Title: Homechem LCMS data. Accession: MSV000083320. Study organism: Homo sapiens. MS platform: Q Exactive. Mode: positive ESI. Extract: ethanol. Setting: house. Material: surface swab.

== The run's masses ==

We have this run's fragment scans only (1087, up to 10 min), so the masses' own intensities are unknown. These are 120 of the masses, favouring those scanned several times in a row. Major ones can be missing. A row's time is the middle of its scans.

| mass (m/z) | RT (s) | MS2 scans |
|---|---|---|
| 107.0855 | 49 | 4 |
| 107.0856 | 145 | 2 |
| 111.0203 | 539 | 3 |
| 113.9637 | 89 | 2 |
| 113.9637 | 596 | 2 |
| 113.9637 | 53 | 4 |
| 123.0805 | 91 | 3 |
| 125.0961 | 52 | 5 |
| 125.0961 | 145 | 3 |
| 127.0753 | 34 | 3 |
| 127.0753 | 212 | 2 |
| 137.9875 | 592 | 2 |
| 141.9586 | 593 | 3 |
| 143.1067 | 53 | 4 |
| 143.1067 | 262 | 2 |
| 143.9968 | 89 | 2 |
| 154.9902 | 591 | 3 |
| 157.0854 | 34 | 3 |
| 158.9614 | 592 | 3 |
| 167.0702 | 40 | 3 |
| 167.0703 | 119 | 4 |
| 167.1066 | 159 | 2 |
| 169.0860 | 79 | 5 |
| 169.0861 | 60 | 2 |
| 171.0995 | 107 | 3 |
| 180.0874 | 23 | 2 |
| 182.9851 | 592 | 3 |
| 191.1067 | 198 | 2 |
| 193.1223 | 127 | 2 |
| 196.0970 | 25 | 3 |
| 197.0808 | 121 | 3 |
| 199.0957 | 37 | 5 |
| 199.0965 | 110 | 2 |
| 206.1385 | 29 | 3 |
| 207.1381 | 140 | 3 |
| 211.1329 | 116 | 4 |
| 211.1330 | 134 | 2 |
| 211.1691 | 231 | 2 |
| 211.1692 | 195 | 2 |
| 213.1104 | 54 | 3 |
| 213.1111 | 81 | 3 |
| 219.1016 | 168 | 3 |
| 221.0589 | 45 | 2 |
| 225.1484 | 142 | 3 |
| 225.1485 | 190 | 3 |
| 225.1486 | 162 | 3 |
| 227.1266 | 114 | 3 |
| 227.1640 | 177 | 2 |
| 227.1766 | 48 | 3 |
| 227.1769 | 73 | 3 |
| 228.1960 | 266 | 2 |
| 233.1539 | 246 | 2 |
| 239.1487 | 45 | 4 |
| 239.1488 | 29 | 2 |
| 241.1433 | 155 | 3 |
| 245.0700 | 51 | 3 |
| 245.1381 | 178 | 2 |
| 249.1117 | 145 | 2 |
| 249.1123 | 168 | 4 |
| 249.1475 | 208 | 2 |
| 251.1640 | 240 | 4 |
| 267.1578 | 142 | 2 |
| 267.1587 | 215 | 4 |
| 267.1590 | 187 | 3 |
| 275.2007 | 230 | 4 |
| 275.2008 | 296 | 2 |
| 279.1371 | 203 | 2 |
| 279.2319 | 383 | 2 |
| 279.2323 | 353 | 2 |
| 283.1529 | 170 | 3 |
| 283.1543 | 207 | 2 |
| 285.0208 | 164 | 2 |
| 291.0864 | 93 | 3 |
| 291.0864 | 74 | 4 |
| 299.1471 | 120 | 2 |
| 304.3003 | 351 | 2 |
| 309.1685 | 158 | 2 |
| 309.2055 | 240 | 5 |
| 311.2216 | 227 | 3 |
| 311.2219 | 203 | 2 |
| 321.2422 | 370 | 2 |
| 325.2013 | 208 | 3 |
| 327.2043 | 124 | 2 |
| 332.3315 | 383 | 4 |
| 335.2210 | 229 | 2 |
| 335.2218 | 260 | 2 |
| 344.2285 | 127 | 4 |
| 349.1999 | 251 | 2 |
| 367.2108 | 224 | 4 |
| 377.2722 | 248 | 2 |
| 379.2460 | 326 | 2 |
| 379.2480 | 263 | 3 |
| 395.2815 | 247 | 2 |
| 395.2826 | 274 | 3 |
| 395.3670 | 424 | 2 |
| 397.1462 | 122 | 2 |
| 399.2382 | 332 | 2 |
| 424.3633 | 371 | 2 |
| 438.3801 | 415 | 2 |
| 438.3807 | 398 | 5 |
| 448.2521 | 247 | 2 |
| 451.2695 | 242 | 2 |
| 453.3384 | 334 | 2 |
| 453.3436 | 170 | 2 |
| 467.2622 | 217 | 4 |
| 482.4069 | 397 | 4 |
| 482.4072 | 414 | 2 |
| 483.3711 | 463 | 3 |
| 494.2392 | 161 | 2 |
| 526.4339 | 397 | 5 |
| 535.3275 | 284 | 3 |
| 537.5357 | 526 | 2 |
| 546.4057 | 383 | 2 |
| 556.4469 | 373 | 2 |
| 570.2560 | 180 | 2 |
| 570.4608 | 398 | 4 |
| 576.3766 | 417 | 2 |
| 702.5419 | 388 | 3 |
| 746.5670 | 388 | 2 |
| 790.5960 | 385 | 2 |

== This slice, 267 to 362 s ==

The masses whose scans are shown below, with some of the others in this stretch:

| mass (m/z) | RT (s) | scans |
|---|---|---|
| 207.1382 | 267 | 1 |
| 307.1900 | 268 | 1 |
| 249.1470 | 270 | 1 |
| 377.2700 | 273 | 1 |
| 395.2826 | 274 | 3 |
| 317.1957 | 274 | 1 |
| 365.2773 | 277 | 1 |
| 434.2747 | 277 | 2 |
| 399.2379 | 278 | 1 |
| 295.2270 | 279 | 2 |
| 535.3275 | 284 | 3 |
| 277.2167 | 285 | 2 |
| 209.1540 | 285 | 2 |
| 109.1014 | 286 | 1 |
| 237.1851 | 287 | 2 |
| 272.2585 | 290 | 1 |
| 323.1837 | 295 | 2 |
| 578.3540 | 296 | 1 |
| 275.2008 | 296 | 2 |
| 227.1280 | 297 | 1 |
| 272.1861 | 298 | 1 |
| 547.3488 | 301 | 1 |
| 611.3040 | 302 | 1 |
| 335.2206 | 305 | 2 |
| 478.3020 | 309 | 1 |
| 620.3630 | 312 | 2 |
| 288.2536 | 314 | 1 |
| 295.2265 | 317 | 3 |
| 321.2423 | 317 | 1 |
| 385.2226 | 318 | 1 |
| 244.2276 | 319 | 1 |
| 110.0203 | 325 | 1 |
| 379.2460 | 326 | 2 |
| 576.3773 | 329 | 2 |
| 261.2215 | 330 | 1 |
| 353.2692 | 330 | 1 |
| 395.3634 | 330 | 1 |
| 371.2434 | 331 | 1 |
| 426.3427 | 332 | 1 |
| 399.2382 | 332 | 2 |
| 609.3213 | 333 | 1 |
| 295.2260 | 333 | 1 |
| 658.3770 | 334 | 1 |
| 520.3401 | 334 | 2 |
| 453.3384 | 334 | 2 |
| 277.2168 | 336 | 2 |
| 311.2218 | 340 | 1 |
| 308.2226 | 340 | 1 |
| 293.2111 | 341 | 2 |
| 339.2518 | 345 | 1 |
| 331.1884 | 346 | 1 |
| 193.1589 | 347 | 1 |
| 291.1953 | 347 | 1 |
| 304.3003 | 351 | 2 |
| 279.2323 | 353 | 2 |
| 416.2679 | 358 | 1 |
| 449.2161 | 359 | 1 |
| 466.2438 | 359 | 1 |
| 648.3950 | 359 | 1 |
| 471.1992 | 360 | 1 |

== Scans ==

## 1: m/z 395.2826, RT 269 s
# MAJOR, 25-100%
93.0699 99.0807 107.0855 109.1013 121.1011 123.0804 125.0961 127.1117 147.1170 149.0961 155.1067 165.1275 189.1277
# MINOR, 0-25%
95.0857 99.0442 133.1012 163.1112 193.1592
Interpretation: Low-mass fragments fit 165.1275 C11H17O+, 155.1067 C9H15O2+, 149.0961 C10H13O+, 147.1170 C11H15+, 133.1012 C10H13+, 127.1117 C8H15O+, 125.0961 C8H13O+, 123.0804 C8H11O+, 121.1011 C9H13+, 109.1013 C8H13+, 107.0855 C8H11+, 99.0807 C6H11O+, 99.0442 C5H7O2+, 95.0857 C7H11+, 93.0699 C7H9+. Tentative formulas, best first: C22H40N2O2P+, score 0.28.

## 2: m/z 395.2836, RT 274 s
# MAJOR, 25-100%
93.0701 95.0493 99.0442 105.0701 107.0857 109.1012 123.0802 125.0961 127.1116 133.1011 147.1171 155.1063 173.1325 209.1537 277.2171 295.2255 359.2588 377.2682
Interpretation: Low-mass fragments fit 173.1325 C13H17+, 155.1063 C9H15O2+, 147.1171 C11H15+, 133.1011 C10H13+, 127.1116 C8H15O+, 125.0961 C8H13O+, 123.0802 C8H11O+, 109.1012 C8H13+, 107.0857 C8H11+, 105.0701 C8H9+, 99.0442 C5H7O2+, 95.0493 C6H7O+, 93.0701 C7H9+.

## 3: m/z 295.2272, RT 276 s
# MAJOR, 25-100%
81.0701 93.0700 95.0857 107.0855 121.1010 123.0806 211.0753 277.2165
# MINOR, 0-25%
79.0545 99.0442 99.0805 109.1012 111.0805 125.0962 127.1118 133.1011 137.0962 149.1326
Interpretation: Ion C18H31O3+, likely [M+H]+ of C18H30O3; structure open. Estimated probability 0.94.
Annotated peaks:
  79.0545: C6H7+
  81.0701: C6H9+
  93.0700: C7H9+
  95.0857: C7H11+
  99.0442: C5H7O2+
  99.0805: C6H11O+
  107.0855: C8H11+
  109.1012: C8H13+
  111.0805: C7H11O+
  121.1010: C9H13+
  123.0806: C8H11O+
  125.0962: C8H13O+
  127.1118: C8H15O+
  133.1011: C10H13+
  137.0962: C9H13O+
  149.1326: C11H17+
  277.2165: C18H29O2+ loss of H2O

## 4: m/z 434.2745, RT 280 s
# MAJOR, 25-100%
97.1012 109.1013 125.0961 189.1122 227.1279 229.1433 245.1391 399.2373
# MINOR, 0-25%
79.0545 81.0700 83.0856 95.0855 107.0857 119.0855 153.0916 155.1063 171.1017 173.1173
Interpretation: Tentative composition C21H40NO8+.
Annotated peaks:
  79.0545: C6H7+
  81.0700: C6H9+
  83.0856: C6H11+
  95.0855: C7H11+
  97.1012: C7H13+
  107.0857: C8H11+
  109.1013: C8H13+
  119.0855: C9H11+
  125.0961: C8H13O+
  153.0916: C9H13O2+
  155.1063: C9H15O2+
  171.1017: C9H15O3+
  173.1173: C9H17O3+
  189.1122: C9H17O4+
  227.1279: C12H19O4+
  229.1433: C12H21O4+
  245.1391: C12H21O5+
  399.2373: C21H35O7+ loss of H2O + NH3

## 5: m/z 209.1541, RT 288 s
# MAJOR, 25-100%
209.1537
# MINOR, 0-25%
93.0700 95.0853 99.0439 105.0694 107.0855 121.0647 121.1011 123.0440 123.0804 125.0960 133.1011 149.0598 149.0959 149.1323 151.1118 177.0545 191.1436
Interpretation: Ion C13H21O2+, likely [M+H]+ of C13H20O2; structure open. Estimated probability 0.76.
Annotated peaks:
  93.0700: C7H9+
  95.0853: C7H11+
  99.0439: C5H7O2+
  105.0694: C8H9+
  107.0855: C8H11+
  121.0647: C8H9O+ loss of C5H12O
  121.1011: C9H13+ loss of C4H8O2
  123.0440: C7H7O2+ loss of C6H14
  123.0804: C8H11O+ loss of C5H10O
  125.0960: C8H13O+ loss of C5H8O
  133.1011: C10H13+ loss of C3H8O2
  149.0959: C10H13O+ loss of C3H8O
  149.1323: C11H17+ loss of C2H4O2
  151.1118: C10H15O+ loss of C3H6O
  191.1436: C13H19O+ loss of H2O
  209.1537: C13H21O2+ (precursor)

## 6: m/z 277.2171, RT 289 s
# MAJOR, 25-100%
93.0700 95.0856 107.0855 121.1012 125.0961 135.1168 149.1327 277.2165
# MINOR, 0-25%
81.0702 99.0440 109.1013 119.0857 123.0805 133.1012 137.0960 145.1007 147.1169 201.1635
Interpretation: Composition C18H29O2+; not identified further. A better scan would help confirm this. Estimated probability 0.95.
Annotated peaks:
  81.0702: C6H9+
  93.0700: C7H9+
  95.0856: C7H11+
  99.0440: C5H7O2+
  107.0855: C8H11+
  109.1013: C8H13+
  119.0857: C9H11+
  121.1012: C9H13+
  123.0805: C8H11O+
  125.0961: C8H13O+
  133.1012: C10H13+
  135.1168: C10H15+
  137.0960: C9H13O+
  145.1007: C11H13+
  147.1169: C11H15+
  149.1327: C11H17+
  201.1635: C15H21+ loss of C3H8O2
  277.2165: C18H29O2+ (precursor)

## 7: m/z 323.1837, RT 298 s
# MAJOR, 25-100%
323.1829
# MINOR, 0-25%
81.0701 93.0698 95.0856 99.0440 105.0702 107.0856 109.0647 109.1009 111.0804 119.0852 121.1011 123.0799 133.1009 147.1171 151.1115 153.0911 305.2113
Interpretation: Tentative composition C16H28NaO5+. Another ion of the same compound would help confirm this. Estimated probability 0.70.
Annotated peaks:
  81.0701: C6H9+
  93.0698: C7H9+
  95.0856: C7H11+
  99.0440: C5H7O2+
  105.0702: C8H9+
  107.0856: C8H11+
  109.0647: C7H9O+
  109.1009: C8H13+
  111.0804: C7H11O+
  119.0852: C9H11+
  121.1011: C9H13+
  123.0799: C8H11O+
  133.1009: C10H13+
  147.1171: C11H15+
  151.1115: C10H15O+
  153.0911: C9H13O2+
  323.1829: C16H28NaO5+ (precursor)

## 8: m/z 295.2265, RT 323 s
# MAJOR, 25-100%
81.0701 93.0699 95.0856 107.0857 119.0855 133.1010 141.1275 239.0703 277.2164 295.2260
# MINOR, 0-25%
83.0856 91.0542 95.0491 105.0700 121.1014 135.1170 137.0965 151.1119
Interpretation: Composition C18H31O3+; not identified further. Estimated probability 1.00.
Annotated peaks:
  81.0701: C6H9+
  83.0856: C6H11+
  91.0542: C7H7+
  93.0699: C7H9+
  95.0491: C6H7O+
  95.0856: C7H11+
  105.0700: C8H9+
  107.0857: C8H11+
  119.0855: C9H11+
  121.1014: C9H13+
  133.1010: C10H13+
  135.1170: C10H15+
  137.0965: C9H13O+
  141.1275: C9H17O+
  151.1119: C10H15O+
  277.2164: C18H29O2+ loss of H2O
  295.2260: C18H31O3+ (precursor)

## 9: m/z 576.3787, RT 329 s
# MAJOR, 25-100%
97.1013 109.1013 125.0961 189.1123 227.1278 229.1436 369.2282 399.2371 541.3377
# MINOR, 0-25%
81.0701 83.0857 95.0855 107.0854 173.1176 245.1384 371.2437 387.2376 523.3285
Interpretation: Tentative composition C26H58NO10S+. A better scan would help confirm this. Estimated probability 0.55.
Annotated peaks:
  81.0701: C6H9+
  83.0857: C6H11+
  95.0855: C7H11+
  97.1013: C7H13+
  107.0854: C8H11+
  109.1013: C8H13+
  125.0961: C8H13O+
  173.1176: C9H17O3+
  189.1123: C9H17O4+
  227.1278: C12H19O4+
  229.1436: C12H21O4+
  245.1384: C12H21O5+
  523.3285: C26H51O8S+ loss of 2 H2O + NH3
Structure candidates for C26H54O10S [M+NH4]+, most likely first:
  CCCCCCCCCCCCCCOCCOCCOCCOCCOCCOCCOS(=O)(=O)O (24%)
  other (76%)

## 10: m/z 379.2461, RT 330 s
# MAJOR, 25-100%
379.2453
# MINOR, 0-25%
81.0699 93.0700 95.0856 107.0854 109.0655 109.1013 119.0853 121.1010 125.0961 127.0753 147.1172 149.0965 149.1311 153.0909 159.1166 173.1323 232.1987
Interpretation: Ion C20H36NaO5+, likely [M+Na]+ of C20H36O5; structure open. Another ion of the same compound would help confirm this. Estimated probability 0.70.
Annotated peaks:
  81.0699: C6H9+
  93.0700: C7H9+
  95.0856: C7H11+
  107.0854: C8H11+
  109.0655: C7H9O+
  109.1013: C8H13+
  119.0853: C9H11+
  121.1010: C9H13+
  125.0961: C8H13O+
  127.0753: C7H11O2+
  147.1172: C11H15+
  149.0965: C10H13O+
  153.0909: C9H13O2+
  159.1166: C12H15+
  173.1323: C13H17+
  379.2453: C20H36NaO5+ (precursor)

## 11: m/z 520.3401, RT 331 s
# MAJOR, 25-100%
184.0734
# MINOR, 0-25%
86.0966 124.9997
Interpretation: Probably LPC 18:2, C26H50NO7P, as [M+H]+. Estimated probability 0.83.
Annotated peaks:
  86.0966: C5H12N+
  124.9997: C2H6O4P+
  184.0734: C5H15NO4P+

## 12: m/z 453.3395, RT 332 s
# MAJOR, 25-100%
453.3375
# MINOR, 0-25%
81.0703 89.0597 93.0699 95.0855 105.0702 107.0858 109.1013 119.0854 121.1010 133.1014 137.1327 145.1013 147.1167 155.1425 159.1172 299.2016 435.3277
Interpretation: Tentative formulas, best first: C27H49O3S+, score 0.77. If C27H49O3S+: peaks explained: 435.3277 C27H47O2S+, 159.1172 C12H15+, 155.1425 C10H19O+, 147.1167 C11H15+, 145.1013 C11H13+, 137.1327 C10H17+, 133.1014 C10H13+, 121.1010 C9H13+, 119.0854 C9H11+, 109.1013 C8H13+, 107.0858 C8H11+, 105.0702 C8H9+, 95.0855 C7H11+, 93.0699 C7H9+, 81.0703 C6H9+.

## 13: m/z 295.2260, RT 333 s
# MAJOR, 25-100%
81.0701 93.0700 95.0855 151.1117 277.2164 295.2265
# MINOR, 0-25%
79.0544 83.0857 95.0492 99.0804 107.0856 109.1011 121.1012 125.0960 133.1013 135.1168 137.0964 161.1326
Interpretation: Composition C18H31O3+; not identified further. Estimated probability 1.00.
Annotated peaks:
  79.0544: C6H7+
  81.0701: C6H9+
  83.0857: C6H11+
  93.0700: C7H9+
  95.0492: C6H7O+
  95.0855: C7H11+
  99.0804: C6H11O+
  107.0856: C8H11+
  109.1011: C8H13+
  121.1012: C9H13+
  125.0960: C8H13O+
  133.1013: C10H13+
  135.1168: C10H15+
  137.0964: C9H13O+
  151.1117: C10H15O+
  161.1326: C12H17+
  277.2164: C18H29O2+ loss of H2O
  295.2265: C18H31O3+ (precursor)

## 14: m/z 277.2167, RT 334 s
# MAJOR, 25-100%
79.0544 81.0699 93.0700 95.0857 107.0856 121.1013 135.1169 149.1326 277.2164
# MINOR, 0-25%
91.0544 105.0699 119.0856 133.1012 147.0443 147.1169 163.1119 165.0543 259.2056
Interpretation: Composition C18H29O2+; not identified further. Estimated probability 1.00.
Annotated peaks:
  79.0544: C6H7+
  81.0699: C6H9+
  91.0544: C7H7+
  93.0700: C7H9+
  95.0857: C7H11+
  105.0699: C8H9+
  107.0856: C8H11+
  119.0856: C9H11+
  121.1013: C9H13+
  133.1012: C10H13+
  135.1169: C10H15+
  147.1169: C11H15+
  149.1326: C11H17+
  163.1119: C11H15O+
  259.2056: C18H27O+ loss of H2O
  277.2164: C18H29O2+ (precursor)

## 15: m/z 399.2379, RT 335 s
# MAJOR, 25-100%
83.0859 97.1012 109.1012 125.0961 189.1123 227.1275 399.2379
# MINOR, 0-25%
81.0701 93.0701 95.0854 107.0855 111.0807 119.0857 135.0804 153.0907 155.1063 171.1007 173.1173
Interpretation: Ion C21H35O7+, likely [M+H]+ of C21H34O7; structure open. Estimated probability 0.74.
Annotated peaks:
  81.0701: C6H9+
  83.0859: C6H11+
  93.0701: C7H9+
  95.0854: C7H11+
  97.1012: C7H13+
  107.0855: C8H11+
  109.1012: C8H13+
  111.0807: C7H11O+
  119.0857: C9H11+
  125.0961: C8H13O+
  135.0804: C9H11O+
  153.0907: C9H13O2+
  155.1063: C9H15O2+
  171.1007: C9H15O3+
  173.1173: C9H17O3+
  189.1123: C9H17O4+
  227.1275: C12H19O4+
  399.2379: C21H35O7+ (precursor)

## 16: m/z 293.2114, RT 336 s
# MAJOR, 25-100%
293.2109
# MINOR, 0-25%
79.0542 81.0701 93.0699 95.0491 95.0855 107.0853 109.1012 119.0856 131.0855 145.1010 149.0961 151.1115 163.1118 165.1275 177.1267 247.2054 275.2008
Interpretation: Composition C18H29O3+; not identified further. Estimated probability 1.00.
Annotated peaks:
  79.0542: C6H7+
  81.0701: C6H9+
  93.0699: C7H9+
  95.0491: C6H7O+
  95.0855: C7H11+
  107.0853: C8H11+
  109.1012: C8H13+
  119.0856: C9H11+
  131.0855: C10H11+
  145.1010: C11H13+
  149.0961: C10H13O+
  151.1115: C10H15O+
  163.1118: C11H15O+
  165.1275: C11H17O+
  177.1267: C12H17O+
  247.2054: C17H27O+ loss of CH2O2
  275.2008: C18H27O2+ loss of H2O
  293.2109: C18H29O3+ (precursor)

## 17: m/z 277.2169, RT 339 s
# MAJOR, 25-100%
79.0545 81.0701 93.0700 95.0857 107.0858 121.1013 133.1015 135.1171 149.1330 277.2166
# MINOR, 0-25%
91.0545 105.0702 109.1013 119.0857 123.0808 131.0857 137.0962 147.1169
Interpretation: Composition C18H29O2+; not identified further. Estimated probability 1.00.
Annotated peaks:
  79.0545: C6H7+
  81.0701: C6H9+
  91.0545: C7H7+
  93.0700: C7H9+
  95.0857: C7H11+
  105.0702: C8H9+
  107.0858: C8H11+
  109.1013: C8H13+
  119.0857: C9H11+
  121.1013: C9H13+
  123.0808: C8H11O+
  131.0857: C10H11+
  133.1015: C10H13+
  135.1171: C10H15+
  137.0962: C9H13O+
  147.1169: C11H15+
  149.1330: C11H17+
  277.2166: C18H29O2+ (precursor)

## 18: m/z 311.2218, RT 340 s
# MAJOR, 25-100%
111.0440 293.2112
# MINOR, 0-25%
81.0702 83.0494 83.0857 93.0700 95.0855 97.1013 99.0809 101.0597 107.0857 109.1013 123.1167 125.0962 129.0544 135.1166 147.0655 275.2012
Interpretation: Composition C18H31O4+; not identified further. Estimated probability 0.99.
Annotated peaks:
  81.0702: C6H9+
  83.0494: C5H7O+
  83.0857: C6H11+
  93.0700: C7H9+
  95.0855: C7H11+
  97.1013: C7H13+
  99.0809: C6H11O+
  101.0597: C5H9O2+
  107.0857: C8H11+
  109.1013: C8H13+
  111.0440: C6H7O2+
  123.1167: C9H15+
  125.0962: C8H13O+
  129.0544: C6H9O3+
  135.1166: C10H15+
  147.0655: C6H11O4+
  275.2012: C18H27O2+ loss of 2 H2O
  293.2112: C18H29O3+ loss of H2O

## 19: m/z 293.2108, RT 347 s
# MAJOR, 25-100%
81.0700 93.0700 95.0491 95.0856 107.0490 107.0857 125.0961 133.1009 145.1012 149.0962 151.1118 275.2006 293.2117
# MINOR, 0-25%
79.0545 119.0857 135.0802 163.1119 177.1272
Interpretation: Composition C18H29O3+; not identified further. Estimated probability 1.00.
Annotated peaks:
  79.0545: C6H7+
  81.0700: C6H9+
  93.0700: C7H9+
  95.0491: C6H7O+
  95.0856: C7H11+
  107.0490: C7H7O+
  107.0857: C8H11+
  119.0857: C9H11+
  125.0961: C8H13O+
  133.1009: C10H13+
  135.0802: C9H11O+
  145.1012: C11H13+
  149.0962: C10H13O+
  151.1118: C10H15O+
  163.1119: C11H15O+
  177.1272: C12H17O+
  275.2006: C18H27O2+ loss of H2O
  293.2117: C18H29O3+ (precursor)

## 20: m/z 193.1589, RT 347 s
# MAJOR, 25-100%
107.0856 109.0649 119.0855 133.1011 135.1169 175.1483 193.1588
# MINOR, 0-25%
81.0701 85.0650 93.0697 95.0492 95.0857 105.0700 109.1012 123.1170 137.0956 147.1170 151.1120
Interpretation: Composition C13H21O+; not identified further. Estimated probability 1.00.
Annotated peaks:
  81.0701: C6H9+
  85.0650: C5H9O+
  93.0697: C7H9+
  95.0492: C6H7O+ loss of C7H14
  95.0857: C7H11+ loss of C6H10O
  105.0700: C8H9+ loss of C5H12O
  107.0856: C8H11+ loss of C5H10O
  109.0649: C7H9O+ loss of C6H12
  109.1012: C8H13+ loss of C5H8O
  119.0855: C9H11+ loss of C4H10O
  123.1170: C9H15+ loss of C4H6O
  133.1011: C10H13+ loss of C3H8O
  135.1169: C10H15+ loss of C3H6O
  137.0956: C9H13O+ loss of C4H8
  147.1170: C11H15+ loss of C2H6O
  151.1120: C10H15O+ loss of C3H6
  175.1483: C13H19+ loss of H2O
  193.1588: C13H21O+ (precursor)
Structure candidates for C13H20O [M+H]+, most likely first:
  Ionone, CC(=O)C=CC1C(C)=CCCC1(C)C (40%)
  6,10-dimethylundeca-3,5,7-trien-2-one, CC(=O)C=CC=C(C)C=CCC(C)C (5%)
  other (55%)

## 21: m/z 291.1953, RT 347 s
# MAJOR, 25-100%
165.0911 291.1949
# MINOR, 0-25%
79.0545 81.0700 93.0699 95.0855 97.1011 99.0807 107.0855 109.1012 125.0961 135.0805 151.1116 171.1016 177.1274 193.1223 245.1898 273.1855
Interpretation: Composition C18H27O3+; not identified further. Estimated probability 1.00.
Annotated peaks:
  79.0545: C6H7+
  81.0700: C6H9+
  93.0699: C7H9+
  95.0855: C7H11+
  97.1011: C7H13+
  99.0807: C6H11O+
  107.0855: C8H11+
  109.1012: C8H13+
  125.0961: C8H13O+
  135.0805: C9H11O+
  151.1116: C10H15O+
  165.0911: C10H13O2+
  171.1016: C9H15O3+
  177.1274: C12H17O+
  193.1223: C12H17O2+ loss of C6H10O
  245.1898: C17H25O+ loss of CH2O2
  273.1855: C18H25O2+ loss of H2O
  291.1949: C18H27O3+ (precursor)

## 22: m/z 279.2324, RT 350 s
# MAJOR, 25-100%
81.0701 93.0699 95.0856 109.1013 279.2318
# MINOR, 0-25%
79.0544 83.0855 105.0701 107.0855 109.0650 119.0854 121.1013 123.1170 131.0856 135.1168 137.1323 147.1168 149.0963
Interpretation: Composition C18H31O2+; not identified further. Estimated probability 1.00. Likely class: Fatty Acyls.
Annotated peaks:
  79.0544: C6H7+
  81.0701: C6H9+
  83.0855: C6H11+
  93.0699: C7H9+
  95.0856: C7H11+
  105.0701: C8H9+
  107.0855: C8H11+
  109.0650: C7H9O+
  109.1013: C8H13+
  119.0854: C9H11+
  121.1013: C9H13+
  123.1170: C9H15+
  131.0856: C10H11+
  135.1168: C10H15+
  137.1323: C10H17+
  147.1168: C11H15+
  149.0963: C10H13O+
  279.2318: C18H31O2+ (precursor)

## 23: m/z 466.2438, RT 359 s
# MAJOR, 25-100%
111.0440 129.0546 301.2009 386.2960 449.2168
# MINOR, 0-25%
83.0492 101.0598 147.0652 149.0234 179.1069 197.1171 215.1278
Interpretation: Ion C24H36NO8+, likely [M+NH4]+ of C24H32O8; structure open. Estimated probability 0.92.
Annotated peaks:
  83.0492: C5H7O+
  101.0598: C5H9O2+
  111.0440: C6H7O2+
  129.0546: C6H9O3+
  147.0652: C6H11O4+
  197.1171: C11H17O3+
  215.1278: C11H19O4+
  301.2009: C16H29O5+
  449.2168: C24H33O8+ loss of NH3

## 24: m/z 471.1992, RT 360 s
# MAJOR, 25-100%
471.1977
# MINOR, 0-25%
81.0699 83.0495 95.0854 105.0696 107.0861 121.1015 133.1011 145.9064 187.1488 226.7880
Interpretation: Comes out with scan 23, and together they fit one molecule, C24H32O8, as [M+NH4]+ there and [M+Na]+ here. That would make the ion C24H32NaO8+.
Annotated peaks:
  81.0699: C6H9+
  83.0495: C5H7O+
  95.0854: C7H11+
  105.0696: C8H9+
  107.0861: C8H11+
  121.1015: C9H13+
  133.1011: C10H13+
  187.1488: C14H19+
  471.1977: C24H32NaO8+ (precursor)

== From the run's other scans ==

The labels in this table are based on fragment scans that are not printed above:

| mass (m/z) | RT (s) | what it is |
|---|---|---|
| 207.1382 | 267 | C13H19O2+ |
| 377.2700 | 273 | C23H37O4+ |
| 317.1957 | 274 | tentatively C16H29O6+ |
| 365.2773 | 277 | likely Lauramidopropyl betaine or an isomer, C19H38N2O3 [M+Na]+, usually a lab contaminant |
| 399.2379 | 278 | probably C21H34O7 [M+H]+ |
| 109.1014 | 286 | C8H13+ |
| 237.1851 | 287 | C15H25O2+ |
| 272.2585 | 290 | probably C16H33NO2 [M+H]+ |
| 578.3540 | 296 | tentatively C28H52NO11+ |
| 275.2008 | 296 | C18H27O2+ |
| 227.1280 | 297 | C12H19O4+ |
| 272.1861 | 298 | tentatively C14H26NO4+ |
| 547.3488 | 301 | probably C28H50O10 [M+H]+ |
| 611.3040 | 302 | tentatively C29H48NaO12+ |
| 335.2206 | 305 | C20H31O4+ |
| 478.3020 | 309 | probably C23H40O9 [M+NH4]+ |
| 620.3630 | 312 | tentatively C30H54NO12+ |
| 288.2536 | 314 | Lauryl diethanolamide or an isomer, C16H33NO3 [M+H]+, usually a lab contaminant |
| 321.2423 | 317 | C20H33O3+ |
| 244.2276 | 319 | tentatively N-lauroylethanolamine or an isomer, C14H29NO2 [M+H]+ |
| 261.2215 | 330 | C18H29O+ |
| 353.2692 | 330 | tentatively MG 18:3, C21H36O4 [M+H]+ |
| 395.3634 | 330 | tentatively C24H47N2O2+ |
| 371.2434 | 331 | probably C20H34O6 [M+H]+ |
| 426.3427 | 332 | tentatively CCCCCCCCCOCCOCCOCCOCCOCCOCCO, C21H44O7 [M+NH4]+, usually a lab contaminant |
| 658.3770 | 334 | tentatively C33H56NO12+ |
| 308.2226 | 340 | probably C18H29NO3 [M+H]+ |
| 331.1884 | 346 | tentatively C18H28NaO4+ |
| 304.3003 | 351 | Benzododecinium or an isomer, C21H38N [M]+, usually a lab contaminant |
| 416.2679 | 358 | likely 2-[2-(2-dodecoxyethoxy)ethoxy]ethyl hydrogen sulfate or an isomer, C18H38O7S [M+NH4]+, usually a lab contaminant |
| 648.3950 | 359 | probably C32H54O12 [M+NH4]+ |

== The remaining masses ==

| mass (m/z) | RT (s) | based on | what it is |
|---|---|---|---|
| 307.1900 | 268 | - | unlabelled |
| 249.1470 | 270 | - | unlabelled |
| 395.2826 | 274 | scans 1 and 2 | unlabelled |
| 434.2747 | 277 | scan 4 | tentatively C21H40NO8+ |
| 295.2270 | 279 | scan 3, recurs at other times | probably C18H30O3 [M+H]+ (perhaps background, or a peak's tail) |
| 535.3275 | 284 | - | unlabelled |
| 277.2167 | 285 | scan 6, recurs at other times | probably C18H29O2+ (perhaps background, or a peak's tail) |
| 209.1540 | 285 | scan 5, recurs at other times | probably C13H20O2 [M+H]+ (perhaps background, or a peak's tail) |
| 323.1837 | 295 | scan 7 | tentatively C16H28NaO5+ |
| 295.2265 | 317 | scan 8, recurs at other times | C18H31O3+ (perhaps background, or a peak's tail) |
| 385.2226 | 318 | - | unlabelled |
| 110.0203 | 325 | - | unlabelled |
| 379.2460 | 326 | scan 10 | probably C20H36O5 [M+Na]+ |
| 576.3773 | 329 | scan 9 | tentatively C26H58NO10S+ |
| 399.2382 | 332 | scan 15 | probably C21H34O7 [M+H]+ |
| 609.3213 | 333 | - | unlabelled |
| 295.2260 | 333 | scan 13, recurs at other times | C18H31O3+ (perhaps background, or a peak's tail) |
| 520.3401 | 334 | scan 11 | likely LPC 18:2, C26H50NO7P [M+H]+ |
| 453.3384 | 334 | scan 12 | unlabelled |
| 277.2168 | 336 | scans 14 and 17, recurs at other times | C18H29O2+ (perhaps background, or a peak's tail) |
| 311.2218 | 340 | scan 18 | C18H31O4+ |
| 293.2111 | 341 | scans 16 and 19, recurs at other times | C18H29O3+ (perhaps background, or a peak's tail) |
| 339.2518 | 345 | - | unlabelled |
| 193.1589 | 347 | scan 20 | C13H21O+ |
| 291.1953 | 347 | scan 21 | C18H27O3+ |
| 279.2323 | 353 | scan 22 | C18H31O2+ |
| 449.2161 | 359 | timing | probably [M+H]+ of the molecule that gives 466.2438 (C24H32O8) |
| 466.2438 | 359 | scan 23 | probably C24H32O8 [M+NH4]+ |
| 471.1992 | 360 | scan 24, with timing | probably [M+Na]+ of the molecule that gives 466.2438 (C24H32O8) |

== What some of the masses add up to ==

- At 359 s, 3 masses probably come from one molecule, C24H32O8: 466.2438 [M+NH4]+, 449.2161 [M+H]+ and 471.1992 [M+Na]+.